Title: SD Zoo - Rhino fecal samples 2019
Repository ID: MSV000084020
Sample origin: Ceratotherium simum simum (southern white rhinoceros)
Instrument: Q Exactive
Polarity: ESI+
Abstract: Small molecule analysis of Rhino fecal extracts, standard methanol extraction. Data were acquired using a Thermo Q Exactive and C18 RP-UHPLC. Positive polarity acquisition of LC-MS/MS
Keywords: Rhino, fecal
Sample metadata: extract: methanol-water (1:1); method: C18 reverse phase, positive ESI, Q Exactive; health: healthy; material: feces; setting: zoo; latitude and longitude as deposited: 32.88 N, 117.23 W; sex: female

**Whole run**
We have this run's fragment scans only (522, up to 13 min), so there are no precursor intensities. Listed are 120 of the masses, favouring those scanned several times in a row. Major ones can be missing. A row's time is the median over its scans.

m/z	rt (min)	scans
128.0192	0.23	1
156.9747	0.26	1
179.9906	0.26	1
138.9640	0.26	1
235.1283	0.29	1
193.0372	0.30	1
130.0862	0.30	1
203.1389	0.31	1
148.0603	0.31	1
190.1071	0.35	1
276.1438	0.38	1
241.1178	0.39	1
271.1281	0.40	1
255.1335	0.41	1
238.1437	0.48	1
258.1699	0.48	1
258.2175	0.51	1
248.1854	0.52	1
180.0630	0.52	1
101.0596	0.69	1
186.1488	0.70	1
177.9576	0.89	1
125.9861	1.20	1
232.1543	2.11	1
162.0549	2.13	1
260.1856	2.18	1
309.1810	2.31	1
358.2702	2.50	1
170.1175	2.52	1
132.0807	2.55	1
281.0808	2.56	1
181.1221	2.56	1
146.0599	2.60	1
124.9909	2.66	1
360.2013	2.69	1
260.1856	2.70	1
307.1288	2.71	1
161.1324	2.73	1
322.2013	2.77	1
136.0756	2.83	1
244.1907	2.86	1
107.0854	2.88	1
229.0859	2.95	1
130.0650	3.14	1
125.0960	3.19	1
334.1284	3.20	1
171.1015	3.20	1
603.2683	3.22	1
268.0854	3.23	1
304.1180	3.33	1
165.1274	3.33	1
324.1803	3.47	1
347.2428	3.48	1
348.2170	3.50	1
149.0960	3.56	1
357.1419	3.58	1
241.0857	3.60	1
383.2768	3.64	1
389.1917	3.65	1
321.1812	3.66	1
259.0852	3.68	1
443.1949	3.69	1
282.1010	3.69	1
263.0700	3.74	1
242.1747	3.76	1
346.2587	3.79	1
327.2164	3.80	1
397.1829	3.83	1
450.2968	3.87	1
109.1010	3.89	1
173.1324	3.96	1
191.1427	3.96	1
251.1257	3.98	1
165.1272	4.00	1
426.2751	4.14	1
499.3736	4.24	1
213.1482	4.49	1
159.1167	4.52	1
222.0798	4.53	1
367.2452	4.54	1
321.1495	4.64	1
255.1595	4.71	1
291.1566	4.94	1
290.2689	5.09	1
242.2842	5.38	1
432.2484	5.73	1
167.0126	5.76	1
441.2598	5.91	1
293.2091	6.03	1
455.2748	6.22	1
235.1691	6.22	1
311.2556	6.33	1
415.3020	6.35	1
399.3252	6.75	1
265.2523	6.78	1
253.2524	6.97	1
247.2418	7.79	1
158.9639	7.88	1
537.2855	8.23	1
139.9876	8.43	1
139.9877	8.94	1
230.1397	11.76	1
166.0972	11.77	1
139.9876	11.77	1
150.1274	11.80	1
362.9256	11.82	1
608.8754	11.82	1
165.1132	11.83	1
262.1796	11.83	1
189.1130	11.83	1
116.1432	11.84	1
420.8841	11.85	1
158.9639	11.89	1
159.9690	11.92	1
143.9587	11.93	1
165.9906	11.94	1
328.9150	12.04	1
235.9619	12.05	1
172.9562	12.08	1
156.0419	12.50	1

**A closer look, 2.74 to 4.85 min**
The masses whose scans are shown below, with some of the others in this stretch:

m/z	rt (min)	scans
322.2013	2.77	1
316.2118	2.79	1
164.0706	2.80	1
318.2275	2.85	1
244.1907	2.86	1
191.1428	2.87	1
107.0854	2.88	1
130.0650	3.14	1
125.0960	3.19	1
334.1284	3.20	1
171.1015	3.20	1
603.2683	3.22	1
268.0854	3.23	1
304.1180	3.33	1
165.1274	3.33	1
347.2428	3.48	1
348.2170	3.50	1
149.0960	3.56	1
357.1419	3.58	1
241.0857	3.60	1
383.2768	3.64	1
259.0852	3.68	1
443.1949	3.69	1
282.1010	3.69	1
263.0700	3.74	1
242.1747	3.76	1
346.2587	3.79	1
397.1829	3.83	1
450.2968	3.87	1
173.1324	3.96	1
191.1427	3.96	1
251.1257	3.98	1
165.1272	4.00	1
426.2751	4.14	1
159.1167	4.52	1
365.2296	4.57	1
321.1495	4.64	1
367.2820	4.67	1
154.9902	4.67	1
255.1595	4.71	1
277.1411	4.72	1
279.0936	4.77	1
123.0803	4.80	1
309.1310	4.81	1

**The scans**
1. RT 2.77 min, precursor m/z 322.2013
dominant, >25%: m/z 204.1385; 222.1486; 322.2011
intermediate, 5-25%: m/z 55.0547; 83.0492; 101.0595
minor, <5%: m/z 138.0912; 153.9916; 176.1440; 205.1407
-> Composition C18H28NO4+; not identified further. Estimated probability 1.00.
Annotated peaks: 55.0547: C4H7+ | 83.0492: C5H7O+ | 101.0595: C5H9O2+ | 138.0912: C8H12NO+ (C10H16O3 lost) | 176.1440: C12H18N+ (C6H10O4 lost) | 204.1385: C13H18NO+ (C5H10O3 lost) | 222.1486: C13H20NO2+ (C5H8O2 lost) | 322.2011: precursor

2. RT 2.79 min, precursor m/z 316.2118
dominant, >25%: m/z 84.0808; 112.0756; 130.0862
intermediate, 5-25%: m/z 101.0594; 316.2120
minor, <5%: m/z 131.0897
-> Likely formula C16H29NO5 ([M+H]+, ion C16H30NO5+). Estimated probability 0.73.
Annotated peaks: 84.0808: C5H10N+ | 101.0594: C5H9O2+ | 112.0756: C6H10NO+ | 130.0862: C6H12NO2+ (C10H18O3 lost) | 316.2120: precursor

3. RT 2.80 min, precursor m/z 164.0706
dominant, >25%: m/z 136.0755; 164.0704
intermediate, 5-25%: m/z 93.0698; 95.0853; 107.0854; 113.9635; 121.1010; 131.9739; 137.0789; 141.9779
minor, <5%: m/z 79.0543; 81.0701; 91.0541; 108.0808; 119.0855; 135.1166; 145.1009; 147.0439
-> Composition C9H10NO2+; not identified further. Estimated probability 0.98.
Annotated peaks: 81.0701: C6H9+ (C3HNO2 lost) | 91.0541: C7H7+ (C2H3NO2 lost) | 93.0698: C7H9+ (C2HNO2 lost) | 136.0755: C8H10NO+ (CO lost) | 164.0704: precursor
Chance of each structure for C9H11NO3 [M+H-H2O]+: Tyrosine, NC(Cc1ccc(O)cc1)C(=O)O, p=0.15 | 2-(2-imino-6-oxocyclohexylidene)propanoic acid, CC(C(=O)O)=C1C(=N)CCCC1=O, p=0.05 | CC(=O)c1c(CO)cnc(C)c1O, p=0.04 | 3-Hydroxyphenylalanine, NC(Cc1cccc(O)c1)C(=O)O, p=0.03 | other, p=0.73

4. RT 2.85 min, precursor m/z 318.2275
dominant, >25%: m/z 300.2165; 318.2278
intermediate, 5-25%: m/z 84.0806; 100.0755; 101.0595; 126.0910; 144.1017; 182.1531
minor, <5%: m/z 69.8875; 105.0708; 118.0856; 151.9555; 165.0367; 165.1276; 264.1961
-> Likely formula C16H31NO5 ([M+H]+, ion C16H32NO5+). Estimated probability 0.96.
Annotated peaks: 84.0806: C5H10N+ | 100.0755: C5H10NO+ | 101.0595: C5H9O2+ | 118.0856: C5H12NO2+ | 126.0910: C7H12NO+ (C9H20O4 lost) | 144.1017: C7H14NO2+ (C9H18O3 lost) | 165.1276: C11H17O+ | 182.1531: C11H20NO+ (C5H12O4 lost) | 264.1961: C16H26NO2+ (3 H2O lost) | 300.2165: C16H30NO4+ (H2O lost) | 318.2278: precursor

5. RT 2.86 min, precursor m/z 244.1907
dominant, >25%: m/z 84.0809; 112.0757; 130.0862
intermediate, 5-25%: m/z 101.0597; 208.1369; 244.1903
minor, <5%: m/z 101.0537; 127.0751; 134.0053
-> Likely formula C13H25NO3 ([M+H]+, ion C13H26NO3+). Estimated probability 0.91.
Annotated peaks: 84.0809: C5H10N+ (C8H16O3 lost) | 101.0597: C5H9O2+ (C8H17NO lost) | 112.0757: C6H10NO+ (C7H16O2 lost) | 127.0751: C7H11O2+ (C6H15NO lost) | 130.0862: C6H12NO2+ (C7H14O lost) | 244.1903: precursor

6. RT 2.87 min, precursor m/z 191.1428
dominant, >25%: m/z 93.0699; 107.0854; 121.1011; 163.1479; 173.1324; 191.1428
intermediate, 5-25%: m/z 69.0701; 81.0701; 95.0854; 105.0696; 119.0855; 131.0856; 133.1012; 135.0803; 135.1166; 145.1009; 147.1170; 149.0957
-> Composition C13H19O+; not identified further. Estimated probability 1.00.
Annotated peaks: 69.0701: C5H9+ (C8H10O lost) | 81.0701: C6H9+ (C7H10O lost) | 93.0699: C7H9+ (C6H10O lost) | 95.0854: C7H11+ (C6H8O lost) | 105.0696: C8H9+ (C5H10O lost) | 107.0854: C8H11+ (C5H8O lost) | 119.0855: C9H11+ (C4H8O lost) | 121.1011: C9H13+ (C4H6O lost) | 131.0856: C10H11+ (C3H8O lost) | 133.1012: C10H13+ (C3H6O lost) | 135.0803: C9H11O+ (C4H8 lost) | 135.1166: C10H15+ (C3H4O lost) | 145.1009: C11H13+ (C2H6O lost) | 147.1170: C11H15+ (C2H4O lost) | 149.0957: C10H13O+ (C3H6 lost) | 163.1479: C12H19+ (CO lost) | 173.1324: C13H17+ (H2O lost) | 191.1428: precursor

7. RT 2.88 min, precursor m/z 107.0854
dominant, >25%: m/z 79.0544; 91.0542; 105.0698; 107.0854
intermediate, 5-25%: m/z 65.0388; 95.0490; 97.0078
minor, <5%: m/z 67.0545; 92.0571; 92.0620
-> Composition C8H11+; not identified further. Estimated probability 1.00.
Annotated peaks: 65.0388: C5H5+ (C3H6 lost) | 79.0544: C6H7+ (C2H4 lost) | 91.0542: C7H7+ (CH4 lost) | 107.0854: precursor

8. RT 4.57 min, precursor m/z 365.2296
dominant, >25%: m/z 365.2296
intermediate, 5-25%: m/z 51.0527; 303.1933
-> Best ion formula, uncertain: C19H34NaO5+. A better scan would help confirm this. Estimated probability 0.70.
Annotated peaks: 303.1933: C17H28NaO3+ (C2H6O2 lost) | 365.2296: precursor

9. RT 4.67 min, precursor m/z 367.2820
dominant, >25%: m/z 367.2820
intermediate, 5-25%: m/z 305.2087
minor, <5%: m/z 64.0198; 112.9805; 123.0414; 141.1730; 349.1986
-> Best ion formula, uncertain: C20H40NaO4+. A better scan would help confirm this. Estimated probability 0.83.
Annotated peaks: 123.0414: C5H8NaO2+ | 367.2820: precursor

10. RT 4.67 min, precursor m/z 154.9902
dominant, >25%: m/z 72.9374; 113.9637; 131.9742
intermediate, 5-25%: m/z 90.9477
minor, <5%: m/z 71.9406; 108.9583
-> Likely inorganic or metal-containing ion. Estimated probability 0.80.

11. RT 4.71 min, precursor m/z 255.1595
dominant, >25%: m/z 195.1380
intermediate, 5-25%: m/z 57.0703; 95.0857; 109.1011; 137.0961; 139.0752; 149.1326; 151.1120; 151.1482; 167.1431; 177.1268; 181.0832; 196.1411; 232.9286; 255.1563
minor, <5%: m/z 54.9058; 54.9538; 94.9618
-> Likely formula C14H22O4 ([M+H]+, ion C14H23O4+). Estimated probability 0.88.
Annotated peaks: 57.0703: C4H9+ (C10H14O4 lost) | 95.0857: C7H11+ (C7H12O4 lost) | 109.1011: C8H13+ (C6H10O4 lost) | 137.0961: C9H13O+ (C5H10O3 lost) | 139.0752: C8H11O2+ (C6H12O2 lost) | 149.1326: C11H17+ (C3H6O4 lost) | 151.1120: C10H15O+ (C4H8O3 lost) | 151.1482: C11H19+ (C3H4O4 lost) | 167.1431: C11H19O+ (C3H4O3 lost) | 177.1268: C12H17O+ (C2H6O3 lost) | 195.1380: C12H19O2+ (C2H4O2 lost) | 255.1563: precursor

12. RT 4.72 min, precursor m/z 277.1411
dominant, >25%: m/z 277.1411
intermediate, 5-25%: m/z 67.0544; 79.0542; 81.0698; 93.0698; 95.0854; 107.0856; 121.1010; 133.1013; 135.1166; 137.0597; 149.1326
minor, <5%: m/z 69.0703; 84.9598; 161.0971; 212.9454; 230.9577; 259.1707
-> Comes out with scan 11, and together they fit one molecule, C14H22O4, as [M+H]+ there and [M+Na]+ here. The ion is then C14H22NaO4+.
Annotated peaks: 67.0544: C5H7+ | 69.0703: C5H9+ | 79.0542: C6H7+ (C8H15NaO4 lost) | 81.0698: C6H9+ (C8H13NaO4 lost) | 93.0698: C7H9+ (C7H13NaO4 lost) | 95.0854: C7H11+ (C7H11NaO4 lost) | 107.0856: C8H11+ (C6H11NaO4 lost) | 121.1010: C9H13+ (C5H9NaO4 lost) | 133.1013: C10H13+ (C4H9NaO4 lost) | 135.1166: C10H15+ (C4H7NaO4 lost) | 137.0597: C8H9O2+ (C6H13NaO2 lost) | 149.1326: C11H17+ (C3H5NaO4 lost) | 277.1411: precursor

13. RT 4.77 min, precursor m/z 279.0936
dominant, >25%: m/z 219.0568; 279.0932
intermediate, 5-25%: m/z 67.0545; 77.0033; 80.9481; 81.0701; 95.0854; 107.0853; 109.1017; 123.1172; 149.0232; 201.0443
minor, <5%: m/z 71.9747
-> Composition C18H16OP+; not identified further.

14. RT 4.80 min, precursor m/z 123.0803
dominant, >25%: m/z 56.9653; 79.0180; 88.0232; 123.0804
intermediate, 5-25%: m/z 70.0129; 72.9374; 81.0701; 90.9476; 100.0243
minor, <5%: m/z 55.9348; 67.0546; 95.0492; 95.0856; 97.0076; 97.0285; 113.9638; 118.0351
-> Likely formula C8H10O ([M+H]+, ion C8H11O+).

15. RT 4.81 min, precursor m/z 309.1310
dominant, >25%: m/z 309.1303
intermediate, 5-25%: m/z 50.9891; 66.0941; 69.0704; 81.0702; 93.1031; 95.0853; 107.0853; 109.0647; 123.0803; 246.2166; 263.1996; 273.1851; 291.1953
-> Best ion formula, uncertain: C14H22NaO6+. A better scan would help confirm this. Estimated probability 0.80.
Annotated peaks: 69.0704: C5H9+ | 81.0702: C6H9+ | 95.0853: C7H11+ | 107.0853: C8H11+ | 109.0647: C7H9O+ | 123.0803: C8H11O+ (C6H11NaO5 lost) | 309.1303: precursor

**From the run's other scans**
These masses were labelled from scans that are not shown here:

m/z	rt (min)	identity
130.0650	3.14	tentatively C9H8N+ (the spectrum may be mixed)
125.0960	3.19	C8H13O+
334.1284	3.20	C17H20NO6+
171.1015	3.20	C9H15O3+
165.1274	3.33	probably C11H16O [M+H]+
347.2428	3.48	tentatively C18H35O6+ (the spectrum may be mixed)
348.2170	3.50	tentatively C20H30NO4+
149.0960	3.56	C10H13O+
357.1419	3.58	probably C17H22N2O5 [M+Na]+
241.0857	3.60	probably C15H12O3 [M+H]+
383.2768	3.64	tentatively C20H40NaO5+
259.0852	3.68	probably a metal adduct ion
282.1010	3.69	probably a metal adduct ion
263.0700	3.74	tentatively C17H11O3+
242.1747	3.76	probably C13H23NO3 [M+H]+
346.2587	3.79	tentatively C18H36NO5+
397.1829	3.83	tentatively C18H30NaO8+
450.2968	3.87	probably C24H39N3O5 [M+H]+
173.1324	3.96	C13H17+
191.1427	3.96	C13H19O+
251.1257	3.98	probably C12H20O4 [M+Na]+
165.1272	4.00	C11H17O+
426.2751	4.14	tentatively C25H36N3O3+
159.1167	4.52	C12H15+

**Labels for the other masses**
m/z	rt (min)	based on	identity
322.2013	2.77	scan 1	C18H28NO4+
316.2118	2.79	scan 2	probably C16H29NO5 [M+H]+
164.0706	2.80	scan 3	C9H10NO2+
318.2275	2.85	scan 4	probably C16H31NO5 [M+H]+
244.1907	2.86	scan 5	probably C13H25NO3 [M+H]+
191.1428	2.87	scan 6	C13H19O+
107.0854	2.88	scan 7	C8H11+
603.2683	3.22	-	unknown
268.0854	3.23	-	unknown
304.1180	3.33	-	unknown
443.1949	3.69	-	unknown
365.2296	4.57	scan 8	tentatively C19H34NaO5+
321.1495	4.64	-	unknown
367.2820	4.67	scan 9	tentatively C20H40NaO4+
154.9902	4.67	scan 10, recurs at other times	probably an inorganic or metal-containing ion (perhaps background, or a peak's tail)
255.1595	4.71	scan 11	probably C14H22O4 [M+H]+
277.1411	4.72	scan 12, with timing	probably [M+Na]+ of the molecule that gives 255.1595 (C14H22O4)
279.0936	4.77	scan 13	probably C18H16OP+
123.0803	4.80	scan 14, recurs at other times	probably C8H10O [M+H]+ (perhaps background, or a peak's tail)
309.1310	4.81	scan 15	tentatively C14H22NaO6+

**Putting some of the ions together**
- At 4.71 min, 2 masses probably come from one molecule, C14H22O4: 255.1595 [M+H]+ and 277.1411 [M+Na]+.